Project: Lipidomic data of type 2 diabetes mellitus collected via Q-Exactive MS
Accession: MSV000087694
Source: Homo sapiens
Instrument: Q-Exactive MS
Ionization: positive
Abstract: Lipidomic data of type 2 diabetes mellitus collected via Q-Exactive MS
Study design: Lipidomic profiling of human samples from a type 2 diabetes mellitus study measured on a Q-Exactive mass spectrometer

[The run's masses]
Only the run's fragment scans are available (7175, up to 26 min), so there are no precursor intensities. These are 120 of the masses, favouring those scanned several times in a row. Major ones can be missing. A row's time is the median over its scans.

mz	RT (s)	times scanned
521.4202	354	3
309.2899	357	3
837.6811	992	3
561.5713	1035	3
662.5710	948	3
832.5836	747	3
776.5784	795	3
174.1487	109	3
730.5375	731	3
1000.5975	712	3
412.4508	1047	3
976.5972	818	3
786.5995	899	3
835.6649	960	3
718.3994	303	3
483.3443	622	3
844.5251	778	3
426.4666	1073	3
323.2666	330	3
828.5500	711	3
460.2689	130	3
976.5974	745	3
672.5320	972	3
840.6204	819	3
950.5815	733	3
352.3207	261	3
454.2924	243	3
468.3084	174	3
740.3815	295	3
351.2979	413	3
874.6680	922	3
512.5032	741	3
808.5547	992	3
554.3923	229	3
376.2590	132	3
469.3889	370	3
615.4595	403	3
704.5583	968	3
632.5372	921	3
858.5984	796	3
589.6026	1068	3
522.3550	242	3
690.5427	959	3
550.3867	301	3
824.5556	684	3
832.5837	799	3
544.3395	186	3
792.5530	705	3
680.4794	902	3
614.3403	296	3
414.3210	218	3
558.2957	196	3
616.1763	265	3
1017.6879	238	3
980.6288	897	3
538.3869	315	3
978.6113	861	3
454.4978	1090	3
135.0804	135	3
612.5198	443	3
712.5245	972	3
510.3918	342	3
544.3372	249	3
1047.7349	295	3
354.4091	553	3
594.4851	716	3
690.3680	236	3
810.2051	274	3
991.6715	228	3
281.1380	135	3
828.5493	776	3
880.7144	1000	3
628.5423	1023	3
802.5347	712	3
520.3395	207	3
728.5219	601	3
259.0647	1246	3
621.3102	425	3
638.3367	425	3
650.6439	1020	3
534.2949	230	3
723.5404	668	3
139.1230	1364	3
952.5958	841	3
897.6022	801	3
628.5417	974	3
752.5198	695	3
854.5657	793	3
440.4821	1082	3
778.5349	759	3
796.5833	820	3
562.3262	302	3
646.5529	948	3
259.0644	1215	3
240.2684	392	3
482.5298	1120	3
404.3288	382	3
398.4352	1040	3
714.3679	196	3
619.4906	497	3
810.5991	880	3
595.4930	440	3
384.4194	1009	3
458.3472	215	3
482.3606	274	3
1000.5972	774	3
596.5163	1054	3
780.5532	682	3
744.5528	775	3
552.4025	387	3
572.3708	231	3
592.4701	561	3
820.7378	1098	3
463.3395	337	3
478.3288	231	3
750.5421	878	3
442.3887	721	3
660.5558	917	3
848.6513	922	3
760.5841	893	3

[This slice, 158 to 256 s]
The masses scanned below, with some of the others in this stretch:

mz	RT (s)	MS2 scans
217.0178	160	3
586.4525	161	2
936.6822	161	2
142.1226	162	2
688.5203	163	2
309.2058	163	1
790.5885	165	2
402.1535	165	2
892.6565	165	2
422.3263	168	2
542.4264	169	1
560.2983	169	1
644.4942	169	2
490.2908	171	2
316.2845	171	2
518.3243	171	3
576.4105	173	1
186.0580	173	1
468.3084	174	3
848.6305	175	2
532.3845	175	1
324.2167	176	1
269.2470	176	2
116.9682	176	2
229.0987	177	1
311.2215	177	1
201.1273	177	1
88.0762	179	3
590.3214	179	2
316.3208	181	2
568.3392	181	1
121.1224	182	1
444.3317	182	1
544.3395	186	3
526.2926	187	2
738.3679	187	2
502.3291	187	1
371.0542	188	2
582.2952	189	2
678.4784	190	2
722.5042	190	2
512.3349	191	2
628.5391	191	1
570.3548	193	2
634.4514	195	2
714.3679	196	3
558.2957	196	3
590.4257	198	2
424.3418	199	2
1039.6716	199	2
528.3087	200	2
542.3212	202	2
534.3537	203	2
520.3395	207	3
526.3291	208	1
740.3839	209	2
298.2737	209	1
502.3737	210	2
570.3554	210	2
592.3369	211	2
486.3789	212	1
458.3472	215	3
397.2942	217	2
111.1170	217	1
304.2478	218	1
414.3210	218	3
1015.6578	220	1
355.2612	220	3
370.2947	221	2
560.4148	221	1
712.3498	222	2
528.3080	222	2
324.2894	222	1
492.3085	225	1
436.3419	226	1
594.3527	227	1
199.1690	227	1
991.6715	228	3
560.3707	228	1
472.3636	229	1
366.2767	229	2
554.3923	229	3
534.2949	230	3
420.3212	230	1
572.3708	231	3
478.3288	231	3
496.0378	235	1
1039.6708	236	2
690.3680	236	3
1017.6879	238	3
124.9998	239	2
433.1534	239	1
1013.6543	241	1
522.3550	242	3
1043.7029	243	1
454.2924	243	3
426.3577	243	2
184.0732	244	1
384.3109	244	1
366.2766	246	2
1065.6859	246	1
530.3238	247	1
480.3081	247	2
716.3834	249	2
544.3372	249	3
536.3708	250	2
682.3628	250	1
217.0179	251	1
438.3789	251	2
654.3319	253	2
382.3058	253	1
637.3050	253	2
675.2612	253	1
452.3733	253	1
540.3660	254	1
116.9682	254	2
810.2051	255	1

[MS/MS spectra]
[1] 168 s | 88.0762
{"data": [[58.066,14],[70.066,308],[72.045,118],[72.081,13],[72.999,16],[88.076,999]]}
Ion C4H10NO+, likely [M+H]+ of C4H9NO; structure open.
Peak formulas, by exact mass:
- m/z 88.076 C4H10NO+ (precursor)
- m/z 72.045 C3H6NO+ loss of CH4
- m/z 70.066 C4H8N+ loss of H2O
- m/z 58.066 C3H8N+ loss of CH2O

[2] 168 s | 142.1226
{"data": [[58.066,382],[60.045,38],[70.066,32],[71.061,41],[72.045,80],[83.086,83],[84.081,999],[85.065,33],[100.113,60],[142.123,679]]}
Ion C8H16NO+, likely [M+H]+ of C8H15NO; structure open.
Peak formulas, by exact mass:
- m/z 142.123 C8H16NO+ (precursor)
- m/z 100.113 C6H14N+ loss of C2H2O
- m/z 84.081 C5H10N+ loss of C3H6O
- m/z 83.086 C6H11+ loss of C2H5NO
- m/z 72.045 C3H6NO+ loss of C5H10
- m/z 58.066 C3H8N+ loss of C5H8O

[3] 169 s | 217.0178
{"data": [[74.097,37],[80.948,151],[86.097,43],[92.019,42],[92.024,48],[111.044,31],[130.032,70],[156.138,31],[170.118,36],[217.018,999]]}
Small ions: 111.044 C6H7O2+, 92.024 C4H2N3+. Formula: undetermined. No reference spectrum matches.

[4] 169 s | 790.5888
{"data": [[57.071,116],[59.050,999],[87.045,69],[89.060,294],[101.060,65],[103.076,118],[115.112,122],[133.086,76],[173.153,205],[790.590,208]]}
Ion C39H84NO14+, likely [M+NH4]+ of C39H80O14; structure open.
Peak formulas, by exact mass:
- m/z 790.590 C39H84NO14+ (precursor)
- m/z 173.153 C10H21O2+
- m/z 133.086 C6H13O3+
- m/z 115.112 C7H15O+
- m/z 103.076 C5H11O2+
- m/z 101.060 C5H9O2+
- m/z 89.060 C4H9O2+
- m/z 87.045 C4H7O2+
- m/z 59.050 C3H7O+
- m/z 57.071 C4H9+

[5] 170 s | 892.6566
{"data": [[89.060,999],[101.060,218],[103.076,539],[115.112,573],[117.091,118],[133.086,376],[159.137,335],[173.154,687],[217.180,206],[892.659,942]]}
Small ions: 133.086 C6H13O3+, 117.091 C6H13O2+, 115.112 C7H15O+, 103.076 C5H11O2+, 101.060 C5H9O2+, 89.060 C4H9O2+. Often a marker: 133.086 (polyethylene glycol unit), 89.060 (polyethylene glycol unit); isomers are possible. Formula: undetermined. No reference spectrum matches.

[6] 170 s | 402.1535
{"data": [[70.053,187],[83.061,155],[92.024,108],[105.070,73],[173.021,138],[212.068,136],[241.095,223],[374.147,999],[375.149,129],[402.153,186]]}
Small ions: 105.070 C8H9+, 83.061 C4H7N2+. Formula: undetermined. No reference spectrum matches.

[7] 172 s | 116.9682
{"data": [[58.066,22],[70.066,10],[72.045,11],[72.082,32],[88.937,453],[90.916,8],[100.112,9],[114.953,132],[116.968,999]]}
Likely inorganic or metal-containing ion.

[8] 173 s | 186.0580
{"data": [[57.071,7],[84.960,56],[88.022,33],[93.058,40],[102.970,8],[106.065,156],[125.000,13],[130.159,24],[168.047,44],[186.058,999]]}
Tentative composition C8H12NO2S+.
Peak formulas, by exact mass:
- m/z 186.058 C8H12NO2S+ (precursor)
- m/z 168.047 C8H10NOS+ loss of H2O
- m/z 106.065 C7H8N+ loss of CH4O2S
- m/z 93.058 C6H7N+•
- m/z 88.022 C3H6NS+ loss of C5H6O2
- m/z 57.071 C4H9+

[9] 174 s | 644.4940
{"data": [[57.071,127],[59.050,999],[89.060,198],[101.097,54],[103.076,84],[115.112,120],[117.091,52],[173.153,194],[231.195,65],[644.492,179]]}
Ion C32H70NO11+, likely [M+NH4]+ of C32H66O11; structure open.
Peak formulas, by exact mass:
- m/z 644.492 C32H70NO11+ (precursor)
- m/z 231.195 C13H27O3+
- m/z 173.153 C10H21O2+
- m/z 117.091 C6H13O2+
- m/z 115.112 C7H15O+
- m/z 103.076 C5H11O2+
- m/z 101.097 C6H13O+
- m/z 89.060 C4H9O2+
- m/z 59.050 C3H7O+
- m/z 57.071 C4H9+

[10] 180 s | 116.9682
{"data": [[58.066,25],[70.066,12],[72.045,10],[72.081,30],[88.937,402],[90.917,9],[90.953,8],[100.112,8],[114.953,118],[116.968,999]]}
Likely inorganic or metal-containing ion.

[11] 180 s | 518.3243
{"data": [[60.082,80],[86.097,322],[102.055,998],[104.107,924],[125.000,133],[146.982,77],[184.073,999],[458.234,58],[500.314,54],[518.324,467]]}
Ion C26H49NO7P+, likely [M+H]+ of C26H48NO7P; structure open.
Peak formulas, by exact mass:
- m/z 518.324 C26H49NO7P+ (precursor)
- m/z 500.314 C26H47NO6P+ loss of H2O
- m/z 184.073 C5H15NO4P+
- m/z 125.000 C2H6O4P+
- m/z 104.107 C5H14NO+
- m/z 102.055 C4H8NO2+
- m/z 86.097 C5H12N+
- m/z 60.082 C3H10N+

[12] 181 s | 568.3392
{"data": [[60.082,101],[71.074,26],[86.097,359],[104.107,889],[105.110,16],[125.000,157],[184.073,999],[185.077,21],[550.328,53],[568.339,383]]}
LPC 22:6, C30H50NO7P, [M+H]+; lysophosphatidylcholine by its class-specific fragments.
Peak formulas, by exact mass:
- m/z 568.339 C30H51NO7P+ (precursor)
- m/z 184.073 C5H15NO4P+
- m/z 125.000 C2H6O4P+
- m/z 104.107 C5H14NO+
- m/z 86.097 C5H12N+
- m/z 60.082 C3H10N+

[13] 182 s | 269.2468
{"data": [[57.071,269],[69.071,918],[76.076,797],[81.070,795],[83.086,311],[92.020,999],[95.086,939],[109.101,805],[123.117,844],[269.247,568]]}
Composition C17H33O2+; not identified further.
Peak formulas, by exact mass:
- m/z 269.247 C17H33O2+ (precursor)
- m/z 123.117 C9H15+
- m/z 109.101 C8H13+
- m/z 95.086 C7H11+
- m/z 83.086 C6H11+
- m/z 81.070 C6H9+
- m/z 69.071 C5H9+
- m/z 57.071 C4H9+

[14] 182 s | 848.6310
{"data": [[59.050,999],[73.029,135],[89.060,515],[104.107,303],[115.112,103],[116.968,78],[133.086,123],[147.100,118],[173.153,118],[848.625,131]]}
Tentative composition C42H90NO15+. This scan alone may not settle the call.
Peak formulas, by exact mass:
- m/z 848.625 C42H90NO15+ (precursor)
- m/z 173.153 C10H21O2+
- m/z 133.086 C6H13O3+
- m/z 115.112 C7H15O+
- m/z 89.060 C4H9O2+
- m/z 73.029 C3H5O2+
- m/z 59.050 C3H7O+

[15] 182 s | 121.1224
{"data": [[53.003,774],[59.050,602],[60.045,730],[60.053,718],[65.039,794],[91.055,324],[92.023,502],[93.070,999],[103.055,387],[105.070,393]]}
Formula: undetermined. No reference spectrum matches.

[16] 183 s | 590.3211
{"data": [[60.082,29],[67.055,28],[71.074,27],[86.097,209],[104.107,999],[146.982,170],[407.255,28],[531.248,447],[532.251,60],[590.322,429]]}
Elutes with scan 12, and the two masses fit one molecule, C30H50NO7P, as [M+H]+ there and [M+Na]+ here. Tentatively the lipid LPC 22:6 (C30H50NO7P, [M+Na]+).
Peak formulas, by exact mass:
- m/z 590.322 C30H50NNaO7P+ (precursor)
- m/z 531.248 C27H41NaO7P+ loss of C3H9N
- m/z 146.982 C2H5NaO4P+
- m/z 104.107 C5H14NO+
- m/z 86.097 C5H12N+

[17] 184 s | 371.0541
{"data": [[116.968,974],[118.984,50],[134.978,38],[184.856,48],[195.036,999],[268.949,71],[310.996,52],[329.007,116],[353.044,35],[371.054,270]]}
Likely metal adduct ion.

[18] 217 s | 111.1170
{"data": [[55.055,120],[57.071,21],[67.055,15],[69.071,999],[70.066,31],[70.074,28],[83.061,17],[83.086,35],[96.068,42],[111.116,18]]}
Composition C8H15+; not identified further.
Peak formulas, by exact mass:
- m/z 111.116 C8H15+ (precursor)
- m/z 69.071 C5H9+ loss of C3H6
- m/z 55.055 C4H7+ loss of C4H8

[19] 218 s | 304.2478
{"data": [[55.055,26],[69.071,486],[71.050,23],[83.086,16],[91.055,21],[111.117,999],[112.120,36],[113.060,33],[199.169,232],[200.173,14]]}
Composition C16H34NO4+; not identified further.
Peak formulas, by exact mass:
- m/z 199.169 C12H23O2+
- m/z 111.117 C8H15+
- m/z 69.071 C5H9+

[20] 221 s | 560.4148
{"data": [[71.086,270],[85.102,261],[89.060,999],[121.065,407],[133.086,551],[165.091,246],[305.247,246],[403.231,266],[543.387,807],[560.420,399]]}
Ion C30H58NO8+, likely [M+NH4]+ of C30H54O8; structure open.
Peak formulas, by exact mass:
- m/z 560.420 C30H58NO8+ (precursor)
- m/z 305.247 C20H33O2+
- m/z 165.091 C10H13O2+
- m/z 121.065 C8H9O+
- m/z 85.102 C6H13+
- m/z 71.086 C5H11+

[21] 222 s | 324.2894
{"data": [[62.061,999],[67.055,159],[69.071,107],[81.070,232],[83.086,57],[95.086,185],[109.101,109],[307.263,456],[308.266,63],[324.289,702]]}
[M+H]+ of NAE 18:2, C20H37NO2.
Peak formulas, by exact mass:
- m/z 324.289 C20H38NO2+ (precursor)
- m/z 109.101 C8H13+
- m/z 95.086 C7H11+
- m/z 83.086 C6H11+
- m/z 81.070 C6H9+
- m/z 69.071 C5H9+
- m/z 67.055 C5H7+
- m/z 62.061 C2H8NO+

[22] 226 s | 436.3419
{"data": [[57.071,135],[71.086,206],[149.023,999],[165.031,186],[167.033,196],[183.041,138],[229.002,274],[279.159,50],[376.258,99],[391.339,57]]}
Ion C26H46NO4+, likely [M+NH4]+ of C26H42O4; structure open. Likely class: Benzene and substituted derivatives.
Peak formulas, by exact mass:
- m/z 279.159 C16H23O4+
- m/z 149.023 C8H5O3+
- m/z 71.086 C5H11+
- m/z 57.071 C4H9+

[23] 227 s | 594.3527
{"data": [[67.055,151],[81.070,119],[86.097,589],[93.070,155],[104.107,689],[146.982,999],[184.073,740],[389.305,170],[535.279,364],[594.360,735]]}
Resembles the [M+Na]+ spectrum of LPC 16:0 (m/z 518.3217); the precursor differs by +C6H4. (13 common, 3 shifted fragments) Formula C30H54NO7P, [M+Na]+. Treat the relationship as a lead only.
Peak formulas, by exact mass:
- m/z 594.360 C30H54NNaO7P+ (precursor)
- m/z 389.305 C23H42NaO3+
- m/z 146.982 C2H5NaO4P+
- m/z 104.107 C5H14NO+
- m/z 93.070 C7H9+
- m/z 86.097 C5H12N+
- m/z 81.070 C6H9+
- m/z 67.055 C5H7+

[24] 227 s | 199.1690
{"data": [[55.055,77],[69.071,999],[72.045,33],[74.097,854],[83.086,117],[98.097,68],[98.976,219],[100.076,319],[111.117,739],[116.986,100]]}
Ion C12H23O2+, likely [M+H]+ of C12H22O2; structure open.
Peak formulas, by exact mass:
- m/z 111.117 C8H15+ loss of C4H8O2
- m/z 83.086 C6H11+
- m/z 69.071 C5H9+
- m/z 55.055 C4H7+

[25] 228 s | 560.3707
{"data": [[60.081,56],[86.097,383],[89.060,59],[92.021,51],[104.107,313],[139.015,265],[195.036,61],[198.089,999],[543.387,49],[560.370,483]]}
Composition C29H55NO7P+; not identified further.
Peak formulas, by exact mass:
- m/z 560.370 C29H55NO7P+ (precursor)
- m/z 198.089 C6H17NO4P+
- m/z 139.015 C3H8O4P+
- m/z 104.107 C5H14NO+
- m/z 86.097 C5H12N+
- m/z 60.081 C3H10N+

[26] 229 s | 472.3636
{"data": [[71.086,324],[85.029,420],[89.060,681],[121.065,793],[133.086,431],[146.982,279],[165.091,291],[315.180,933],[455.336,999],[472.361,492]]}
Ion C26H50NO6+, likely [M+NH4]+ of C26H46O6; structure open.
Peak formulas, by exact mass:
- m/z 472.361 C26H50NO6+ (precursor)
- m/z 455.336 C26H47O6+ loss of NH3
- m/z 315.180 C16H27O6+
- m/z 165.091 C10H13O2+
- m/z 121.065 C8H9O+
- m/z 85.029 C4H5O2+
- m/z 71.086 C5H11+
Candidates for C26H46O6 [M+NH4]+, with the chance of each:
- CCCCCCCC(C)(C)c1ccc(OCCOCCOCCOCCOCCO)cc1 (in silico), p=7%
- CCCCCCCCCCc1ccc(OCCOCCOCCOCCOCCO)cc1 (in silico), p=6%
- something else, p=87%

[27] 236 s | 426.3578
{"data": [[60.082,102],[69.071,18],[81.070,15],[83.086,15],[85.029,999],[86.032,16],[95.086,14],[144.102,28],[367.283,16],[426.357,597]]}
Composition C25H48NO4+; not identified further.
Peak formulas, by exact mass:
- m/z 426.357 C25H48NO4+ (precursor)
- m/z 85.029 C4H5O2+
- m/z 60.082 C3H10N+

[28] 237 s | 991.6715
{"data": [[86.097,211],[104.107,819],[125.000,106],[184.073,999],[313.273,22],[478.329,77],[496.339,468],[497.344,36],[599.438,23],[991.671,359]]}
Composition C48H101N2O14P2+; not identified further.
Peak formulas, by exact mass:
- m/z 991.671 C48H101N2O14P2+ (precursor)
- m/z 184.073 C5H15NO4P+
- m/z 125.000 C2H6O4P+
- m/z 104.107 C5H14NO+
- m/z 86.097 C5H12N+

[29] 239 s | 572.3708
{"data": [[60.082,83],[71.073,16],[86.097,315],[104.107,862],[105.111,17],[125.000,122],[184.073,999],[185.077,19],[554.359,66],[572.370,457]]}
This mass peaks at the same time as that of scan 23, and together they fit one molecule, C30H54NO7P, as [M+Na]+ there and [M+H]+ here. Level 3: LPC 22:4 | C30H54NO7P | [M+H]+.
Peak formulas, by exact mass:
- m/z 572.370 C30H55NO7P+ (precursor)
- m/z 184.073 C5H15NO4P+
- m/z 125.000 C2H6O4P+
- m/z 104.107 C5H14NO+
- m/z 86.097 C5H12N+
- m/z 60.082 C3H10N+

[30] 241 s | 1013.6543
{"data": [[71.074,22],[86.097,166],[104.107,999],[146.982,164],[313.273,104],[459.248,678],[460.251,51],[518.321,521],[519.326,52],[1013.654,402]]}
Composition C48H100N2NaO14P2+; not identified further.
Peak formulas, by exact mass:
- m/z 1013.654 C48H100N2NaO14P2+ (precursor)
- m/z 146.982 C2H5NaO4P+
- m/z 104.107 C5H14NO+
- m/z 86.097 C5H12N+

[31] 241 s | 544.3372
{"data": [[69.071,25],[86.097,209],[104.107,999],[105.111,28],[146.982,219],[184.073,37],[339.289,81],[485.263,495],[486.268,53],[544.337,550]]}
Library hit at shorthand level: LPC 18:1 | C26H52NO7P | [M+Na]+.
Peak formulas, by exact mass:
- m/z 544.337 C26H52NNaO7P+ (precursor)
- m/z 146.982 C2H5NaO4P+
- m/z 104.107 C5H14NO+
- m/z 86.097 C5H12N+

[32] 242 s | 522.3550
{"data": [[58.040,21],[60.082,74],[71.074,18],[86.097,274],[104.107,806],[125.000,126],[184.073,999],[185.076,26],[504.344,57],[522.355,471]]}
[M+H]+ of LPC 18:1, C26H52NO7P (rule-based lipid annotation).
Peak formulas, by exact mass:
- m/z 522.355 C26H53NO7P+ (precursor)
- m/z 184.073 C5H15NO4P+
- m/z 125.000 C2H6O4P+
- m/z 104.107 C5H14NO+
- m/z 86.097 C5H12N+
- m/z 60.082 C3H10N+

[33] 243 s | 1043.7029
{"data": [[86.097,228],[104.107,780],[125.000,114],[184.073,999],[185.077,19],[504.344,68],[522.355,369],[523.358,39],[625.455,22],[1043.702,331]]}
Elutes with scan 32, and the two masses fit one molecule, C26H52NO7P, as [M+H]+ there and [2M+H]+ here. The ion is then C52H105N2O14P2+.
Peak formulas, by exact mass:
- m/z 1043.702 C52H105N2O14P2+ (precursor)
- m/z 184.073 C5H15NO4P+
- m/z 125.000 C2H6O4P+
- m/z 104.107 C5H14NO+
- m/z 86.097 C5H12N+

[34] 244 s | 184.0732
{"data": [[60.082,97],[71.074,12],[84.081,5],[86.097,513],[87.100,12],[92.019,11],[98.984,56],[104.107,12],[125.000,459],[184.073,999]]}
Composition C5H15NO4P+; not identified further. Possibly formed in the source.
Peak formulas, by exact mass:
- m/z 184.073 C5H15NO4P+ (precursor)
- m/z 125.000 C2H6O4P+ loss of C3H9N
- m/z 98.984 H4O4P+ loss of C5H11N
- m/z 86.097 C5H12N+ loss of H3PO4
- m/z 60.082 C3H10N+

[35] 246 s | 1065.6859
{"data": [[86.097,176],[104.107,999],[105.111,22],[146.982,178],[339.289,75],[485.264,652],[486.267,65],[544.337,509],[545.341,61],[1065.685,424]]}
Elutes with scan 31, and the two masses fit one molecule, C26H52NO7P, as [M+Na]+ there and [2M+Na]+ here. The ion is then C52H104N2NaO14P2+.
Peak formulas, by exact mass:
- m/z 1065.685 C52H104N2NaO14P2+ (precursor)
- m/z 146.982 C2H5NaO4P+
- m/z 104.107 C5H14NO+
- m/z 86.097 C5H12N+

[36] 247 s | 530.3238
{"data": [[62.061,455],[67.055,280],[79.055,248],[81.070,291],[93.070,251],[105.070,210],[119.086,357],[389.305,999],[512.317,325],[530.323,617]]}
Fragments are those of a lysophosphatidylethanolamine. Mass fits LPE 22:4, C27H48NO7P, as [M+H]+. Double-bond position and branching are not determined.
Peak formulas, by exact mass:
- m/z 530.323 C27H49NO7P+ (precursor)
- m/z 119.086 C9H11+
- m/z 105.070 C8H9+
- m/z 93.070 C7H9+
- m/z 81.070 C6H9+
- m/z 79.055 C6H7+
- m/z 67.055 C5H7+
- m/z 62.061 C2H8NO+

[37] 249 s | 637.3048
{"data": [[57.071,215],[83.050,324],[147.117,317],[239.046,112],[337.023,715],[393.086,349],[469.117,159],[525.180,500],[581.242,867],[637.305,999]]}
Tentatively CC(C)(C)c1ccc(OP2(=O)OCC3(CO2)COP(=O)(Oc2ccc(C(C)(C)C)cc2C(C)(C)C)OC3)c(C(C)(C)C)c1 (C33H50O8P2, [M+H]+).

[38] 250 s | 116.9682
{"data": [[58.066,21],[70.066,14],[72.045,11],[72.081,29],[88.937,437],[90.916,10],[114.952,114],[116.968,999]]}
Likely inorganic or metal-containing ion.

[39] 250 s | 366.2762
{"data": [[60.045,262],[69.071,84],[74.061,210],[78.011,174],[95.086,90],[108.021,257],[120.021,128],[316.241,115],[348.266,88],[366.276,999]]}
Tentative composition C19H41ClNO3+.
Peak formulas, by exact mass:
- m/z 366.276 C19H41ClNO3+ (precursor)
- m/z 316.241 C18H35ClNO+
- m/z 120.021 C4H7ClNO+
- m/z 108.021 C3H7ClNO+
- m/z 95.086 C7H11+
- m/z 78.011 C2H5ClN+
- m/z 74.061 C3H8NO+
- m/z 69.071 C5H9+
- m/z 60.045 C2H6NO+

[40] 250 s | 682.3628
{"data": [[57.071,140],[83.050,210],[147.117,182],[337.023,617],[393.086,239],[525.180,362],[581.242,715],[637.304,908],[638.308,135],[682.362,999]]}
Small ions: 147.117 C11H15+, 83.050 C5H7O+. Formula: undetermined. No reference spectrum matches.

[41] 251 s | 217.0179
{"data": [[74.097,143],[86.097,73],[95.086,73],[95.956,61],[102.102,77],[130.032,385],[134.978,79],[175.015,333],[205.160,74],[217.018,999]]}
Formula: undetermined. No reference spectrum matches.

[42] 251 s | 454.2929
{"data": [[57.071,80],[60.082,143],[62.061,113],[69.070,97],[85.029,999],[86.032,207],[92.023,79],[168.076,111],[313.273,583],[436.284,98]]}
Lipid: LPE 16:0 (C21H44NO7P, [M+H]+). Branching and the place of the chain on the backbone are not determined.
Peak formulas, by exact mass:
- m/z 436.284 C21H43NO6P+ loss of H2O
- m/z 85.029 C4H5O2+
- m/z 69.070 C5H9+
- m/z 62.061 C2H8NO+
- m/z 57.071 C4H9+

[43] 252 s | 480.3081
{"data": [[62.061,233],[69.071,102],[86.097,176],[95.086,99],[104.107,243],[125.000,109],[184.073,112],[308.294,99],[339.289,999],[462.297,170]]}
Composition C23H47NO7P+; not identified further.

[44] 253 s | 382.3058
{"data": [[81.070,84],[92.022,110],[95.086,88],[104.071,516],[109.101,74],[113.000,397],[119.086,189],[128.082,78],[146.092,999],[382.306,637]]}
Small ions: 146.092 C5H12N3O2+, 128.082 C5H10N3O+, 119.086 C9H11+, 109.101 C8H13+, 104.071 C4H10NO2+, 95.086 C7H11+, 81.070 C6H9+. Formula: undetermined. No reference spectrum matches.

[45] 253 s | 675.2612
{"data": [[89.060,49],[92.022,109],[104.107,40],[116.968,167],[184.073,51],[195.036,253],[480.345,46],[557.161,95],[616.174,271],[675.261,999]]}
Elutes with scan 37, and together they fit one molecule, C33H50O8P2, as [M+H]+ there and [M+K]+ here. So this ion is probably C33H50KO8P2+.

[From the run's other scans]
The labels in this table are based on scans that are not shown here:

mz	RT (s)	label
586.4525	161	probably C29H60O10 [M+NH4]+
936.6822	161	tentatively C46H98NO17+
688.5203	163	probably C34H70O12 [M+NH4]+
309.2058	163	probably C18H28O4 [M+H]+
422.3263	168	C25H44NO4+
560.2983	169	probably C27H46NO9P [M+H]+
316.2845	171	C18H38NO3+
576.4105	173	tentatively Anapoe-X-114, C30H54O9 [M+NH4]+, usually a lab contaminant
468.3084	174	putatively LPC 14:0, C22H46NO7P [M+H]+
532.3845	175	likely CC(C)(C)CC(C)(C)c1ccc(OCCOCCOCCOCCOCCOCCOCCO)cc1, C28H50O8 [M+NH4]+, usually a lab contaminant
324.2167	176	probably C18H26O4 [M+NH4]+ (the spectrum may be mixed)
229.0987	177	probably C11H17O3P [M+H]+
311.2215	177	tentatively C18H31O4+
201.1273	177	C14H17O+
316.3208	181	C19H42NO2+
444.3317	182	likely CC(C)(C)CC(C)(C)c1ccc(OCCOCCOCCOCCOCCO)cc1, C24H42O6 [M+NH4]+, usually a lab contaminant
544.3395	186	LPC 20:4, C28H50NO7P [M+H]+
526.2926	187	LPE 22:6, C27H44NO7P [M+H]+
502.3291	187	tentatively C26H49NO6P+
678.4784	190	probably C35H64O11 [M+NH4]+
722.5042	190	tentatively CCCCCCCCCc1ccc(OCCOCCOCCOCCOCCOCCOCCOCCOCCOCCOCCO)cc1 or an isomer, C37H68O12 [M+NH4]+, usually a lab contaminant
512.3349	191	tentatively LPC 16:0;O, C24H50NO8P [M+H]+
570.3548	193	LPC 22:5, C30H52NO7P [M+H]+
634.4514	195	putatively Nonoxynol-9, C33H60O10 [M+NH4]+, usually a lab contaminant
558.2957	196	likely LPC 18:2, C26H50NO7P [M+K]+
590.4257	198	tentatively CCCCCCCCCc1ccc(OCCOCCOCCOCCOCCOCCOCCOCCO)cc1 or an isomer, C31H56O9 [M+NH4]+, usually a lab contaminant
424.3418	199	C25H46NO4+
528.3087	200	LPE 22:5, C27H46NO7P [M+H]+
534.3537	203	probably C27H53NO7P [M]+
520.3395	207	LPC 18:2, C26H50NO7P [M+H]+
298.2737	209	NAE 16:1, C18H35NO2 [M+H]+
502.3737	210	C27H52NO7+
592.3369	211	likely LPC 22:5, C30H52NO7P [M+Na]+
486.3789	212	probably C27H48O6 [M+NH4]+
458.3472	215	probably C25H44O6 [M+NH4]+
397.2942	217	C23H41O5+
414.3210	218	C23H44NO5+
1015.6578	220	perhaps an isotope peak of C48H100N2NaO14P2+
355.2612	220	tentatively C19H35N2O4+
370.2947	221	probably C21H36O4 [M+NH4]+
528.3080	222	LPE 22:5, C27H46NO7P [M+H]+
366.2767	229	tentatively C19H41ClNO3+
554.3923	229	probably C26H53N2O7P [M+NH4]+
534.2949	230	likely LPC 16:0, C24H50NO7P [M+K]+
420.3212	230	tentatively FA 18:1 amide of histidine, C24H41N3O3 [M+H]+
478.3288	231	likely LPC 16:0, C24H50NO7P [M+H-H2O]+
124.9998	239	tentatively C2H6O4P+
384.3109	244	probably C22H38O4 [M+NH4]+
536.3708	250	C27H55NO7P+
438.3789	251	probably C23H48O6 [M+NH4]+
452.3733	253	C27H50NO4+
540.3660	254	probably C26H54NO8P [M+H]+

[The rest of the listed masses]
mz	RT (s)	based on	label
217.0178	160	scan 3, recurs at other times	unlabelled (perhaps background, or a peak's tail)
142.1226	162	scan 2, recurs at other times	probably C8H15NO [M+H]+ (perhaps background, or a peak's tail)
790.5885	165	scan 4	probably C39H80O14 [M+NH4]+, in a PEG-type series, so probably a contaminant
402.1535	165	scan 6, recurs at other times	unlabelled (perhaps background, or a peak's tail)
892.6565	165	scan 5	unlabelled
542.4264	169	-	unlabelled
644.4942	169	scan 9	probably C32H66O11 [M+NH4]+
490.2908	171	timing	probably [M+Na]+ of the molecule that gives 468.3084 (putatively LPC 14:0)
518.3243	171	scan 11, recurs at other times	probably C26H48NO7P [M+H]+ (perhaps background, or a peak's tail)
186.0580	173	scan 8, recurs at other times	tentatively C8H12NO2S+ (perhaps background, or a peak's tail)
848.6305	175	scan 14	tentatively C42H90NO15+
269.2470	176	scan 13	C17H33O2+
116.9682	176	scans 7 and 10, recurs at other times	probably an inorganic or metal-containing ion (perhaps background, or a peak's tail)
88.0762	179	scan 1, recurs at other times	probably C4H9NO [M+H]+ (perhaps background, or a peak's tail)
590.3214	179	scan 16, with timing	probably [M+Na]+ of the molecule that gives 568.3392 (LPC 22:6)
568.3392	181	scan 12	LPC 22:6, C30H50NO7P [M+H]+
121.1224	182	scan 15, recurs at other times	unlabelled (perhaps background, or a peak's tail)
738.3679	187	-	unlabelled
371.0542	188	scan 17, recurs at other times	probably a metal adduct ion (perhaps background, or a peak's tail)
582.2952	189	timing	probably [M+K]+ of the molecule that gives 544.3395 (LPC 20:4)
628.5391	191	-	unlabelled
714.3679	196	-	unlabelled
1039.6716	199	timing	probably [2M+H]+ of the molecule that gives 558.2957 (likely LPC 18:2)
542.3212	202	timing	probably [M+Na]+ of the molecule that gives 520.3395 (LPC 18:2)
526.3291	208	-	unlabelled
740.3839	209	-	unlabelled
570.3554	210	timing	probably [M+H]+ of the molecule that gives 592.3369 (likely LPC 22:5)
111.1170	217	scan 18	C8H15+
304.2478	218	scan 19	C16H34NO4+
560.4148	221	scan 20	probably C30H54O8 [M+NH4]+
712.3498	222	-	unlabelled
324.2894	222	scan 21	NAE 18:2, C20H37NO2 [M+H]+
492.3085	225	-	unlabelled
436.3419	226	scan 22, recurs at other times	probably C26H42O4 [M+NH4]+ (perhaps background, or a peak's tail)
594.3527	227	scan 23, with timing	probably [M+Na]+ of the molecule that gives 572.3708 (LPC 22:4)
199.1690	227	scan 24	probably C12H22O2 [M+H]+
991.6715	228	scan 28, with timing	probably [2M+H]+ of the molecule that gives 534.2949 (likely LPC 16:0)
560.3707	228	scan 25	C29H55NO7P+
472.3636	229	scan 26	probably C26H46O6 [M+NH4]+
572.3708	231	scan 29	LPC 22:4, C30H54NO7P [M+H]+
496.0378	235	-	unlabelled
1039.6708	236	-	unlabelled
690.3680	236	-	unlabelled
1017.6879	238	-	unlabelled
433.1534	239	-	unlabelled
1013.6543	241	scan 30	C48H100N2NaO14P2+
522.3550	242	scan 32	LPC 18:1, C26H52NO7P [M+H]+
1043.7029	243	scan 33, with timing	probably [2M+H]+ of the molecule that gives 522.3550 (LPC 18:1)
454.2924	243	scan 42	LPE 16:0, C21H44NO7P [M+H]+
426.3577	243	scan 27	C25H48NO4+
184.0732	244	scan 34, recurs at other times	C5H15NO4P+ (perhaps background, or a peak's tail)
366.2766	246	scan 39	tentatively C19H41ClNO3+
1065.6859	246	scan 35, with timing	probably [2M+Na]+ of the molecule that gives 522.3550 (LPC 18:1)
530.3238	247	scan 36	LPE 22:4, C27H48NO7P [M+H]+
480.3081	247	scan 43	probably C23H47NO7P+
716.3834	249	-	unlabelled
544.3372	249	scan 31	putatively LPC 18:1, C26H52NO7P [M+Na]+
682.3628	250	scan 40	unlabelled
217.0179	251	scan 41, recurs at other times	unlabelled (perhaps background, or a peak's tail)
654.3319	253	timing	probably [M+NH4]+ of the molecule that gives 637.3050 (C33H50O8P2), usually a lab contaminant
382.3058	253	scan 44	unlabelled
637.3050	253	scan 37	tentatively CC(C)(C)c1ccc(OP2(=O)OCC3(CO2)COP(=O)(Oc2ccc(C(C)(C)C)cc2C(C)(C)C)OC3)c(C(C)(C)C)c1, C33H50O8P2 [M+H]+, usually a lab contaminant
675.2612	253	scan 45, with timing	probably [M+K]+ of the molecule that gives 637.3050 (C33H50O8P2), usually a lab contaminant
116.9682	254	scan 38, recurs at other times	probably an inorganic or metal-containing ion (perhaps background, or a peak's tail)
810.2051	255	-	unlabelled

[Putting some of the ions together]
- At 174 s, 2 masses probably come from one molecule, putatively LPC 14:0 (C22H46NO7P): 468.3084 [M+H]+ and 490.2908 [M+Na]+.
- At 181 s, 2 masses probably come from one molecule, LPC 22:6 (C30H50NO7P): 568.3392 [M+H]+ and 590.3214 [M+Na]+.
- At 186 s, 2 masses probably come from one molecule, LPC 20:4 (C28H50NO7P): 544.3395 [M+H]+ and 582.2952 [M+K]+.
- At 196 s, 2 masses probably come from one molecule, likely LPC 18:2 (C26H50NO7P): 558.2957 [M+K]+ and 1039.6716 [2M+H]+.
- At 207 s, 2 masses probably come from one molecule, LPC 18:2 (C26H50NO7P): 520.3395 [M+H]+ and 542.3212 [M+Na]+.
- At 211 s, 2 masses probably come from one molecule, likely LPC 22:5 (C30H52NO7P): 592.3369 [M+Na]+ and 570.3554 [M+H]+.
- At 230 s, 2 masses probably come from one molecule, likely LPC 16:0 (C24H50NO7P): 534.2949 [M+K]+ and 991.6715 [2M+H]+.
- At 231 s, 2 masses probably come from one molecule, LPC 22:4 (C30H54NO7P): 572.3708 [M+H]+ and 594.3527 [M+Na]+.
- At 242 s, 3 masses probably come from one molecule, LPC 18:1 (C26H52NO7P): 522.3550 [M+H]+, 1043.7029 [2M+H]+ and 1065.6859 [2M+Na]+.
- At 253 s, 3 masses probably come from one molecule, tentatively CC(C)(C)c1ccc(OP2(=O)OCC3(CO2)COP(=O)(Oc2ccc(C(C)(C)C)cc2C(C)(C)C)OC3)c(C(C)(C)C)c1 (C33H50O8P2), usually a lab contaminant: 637.3050 [M+H]+, 654.3319 [M+NH4]+ and 675.2612 [M+K]+.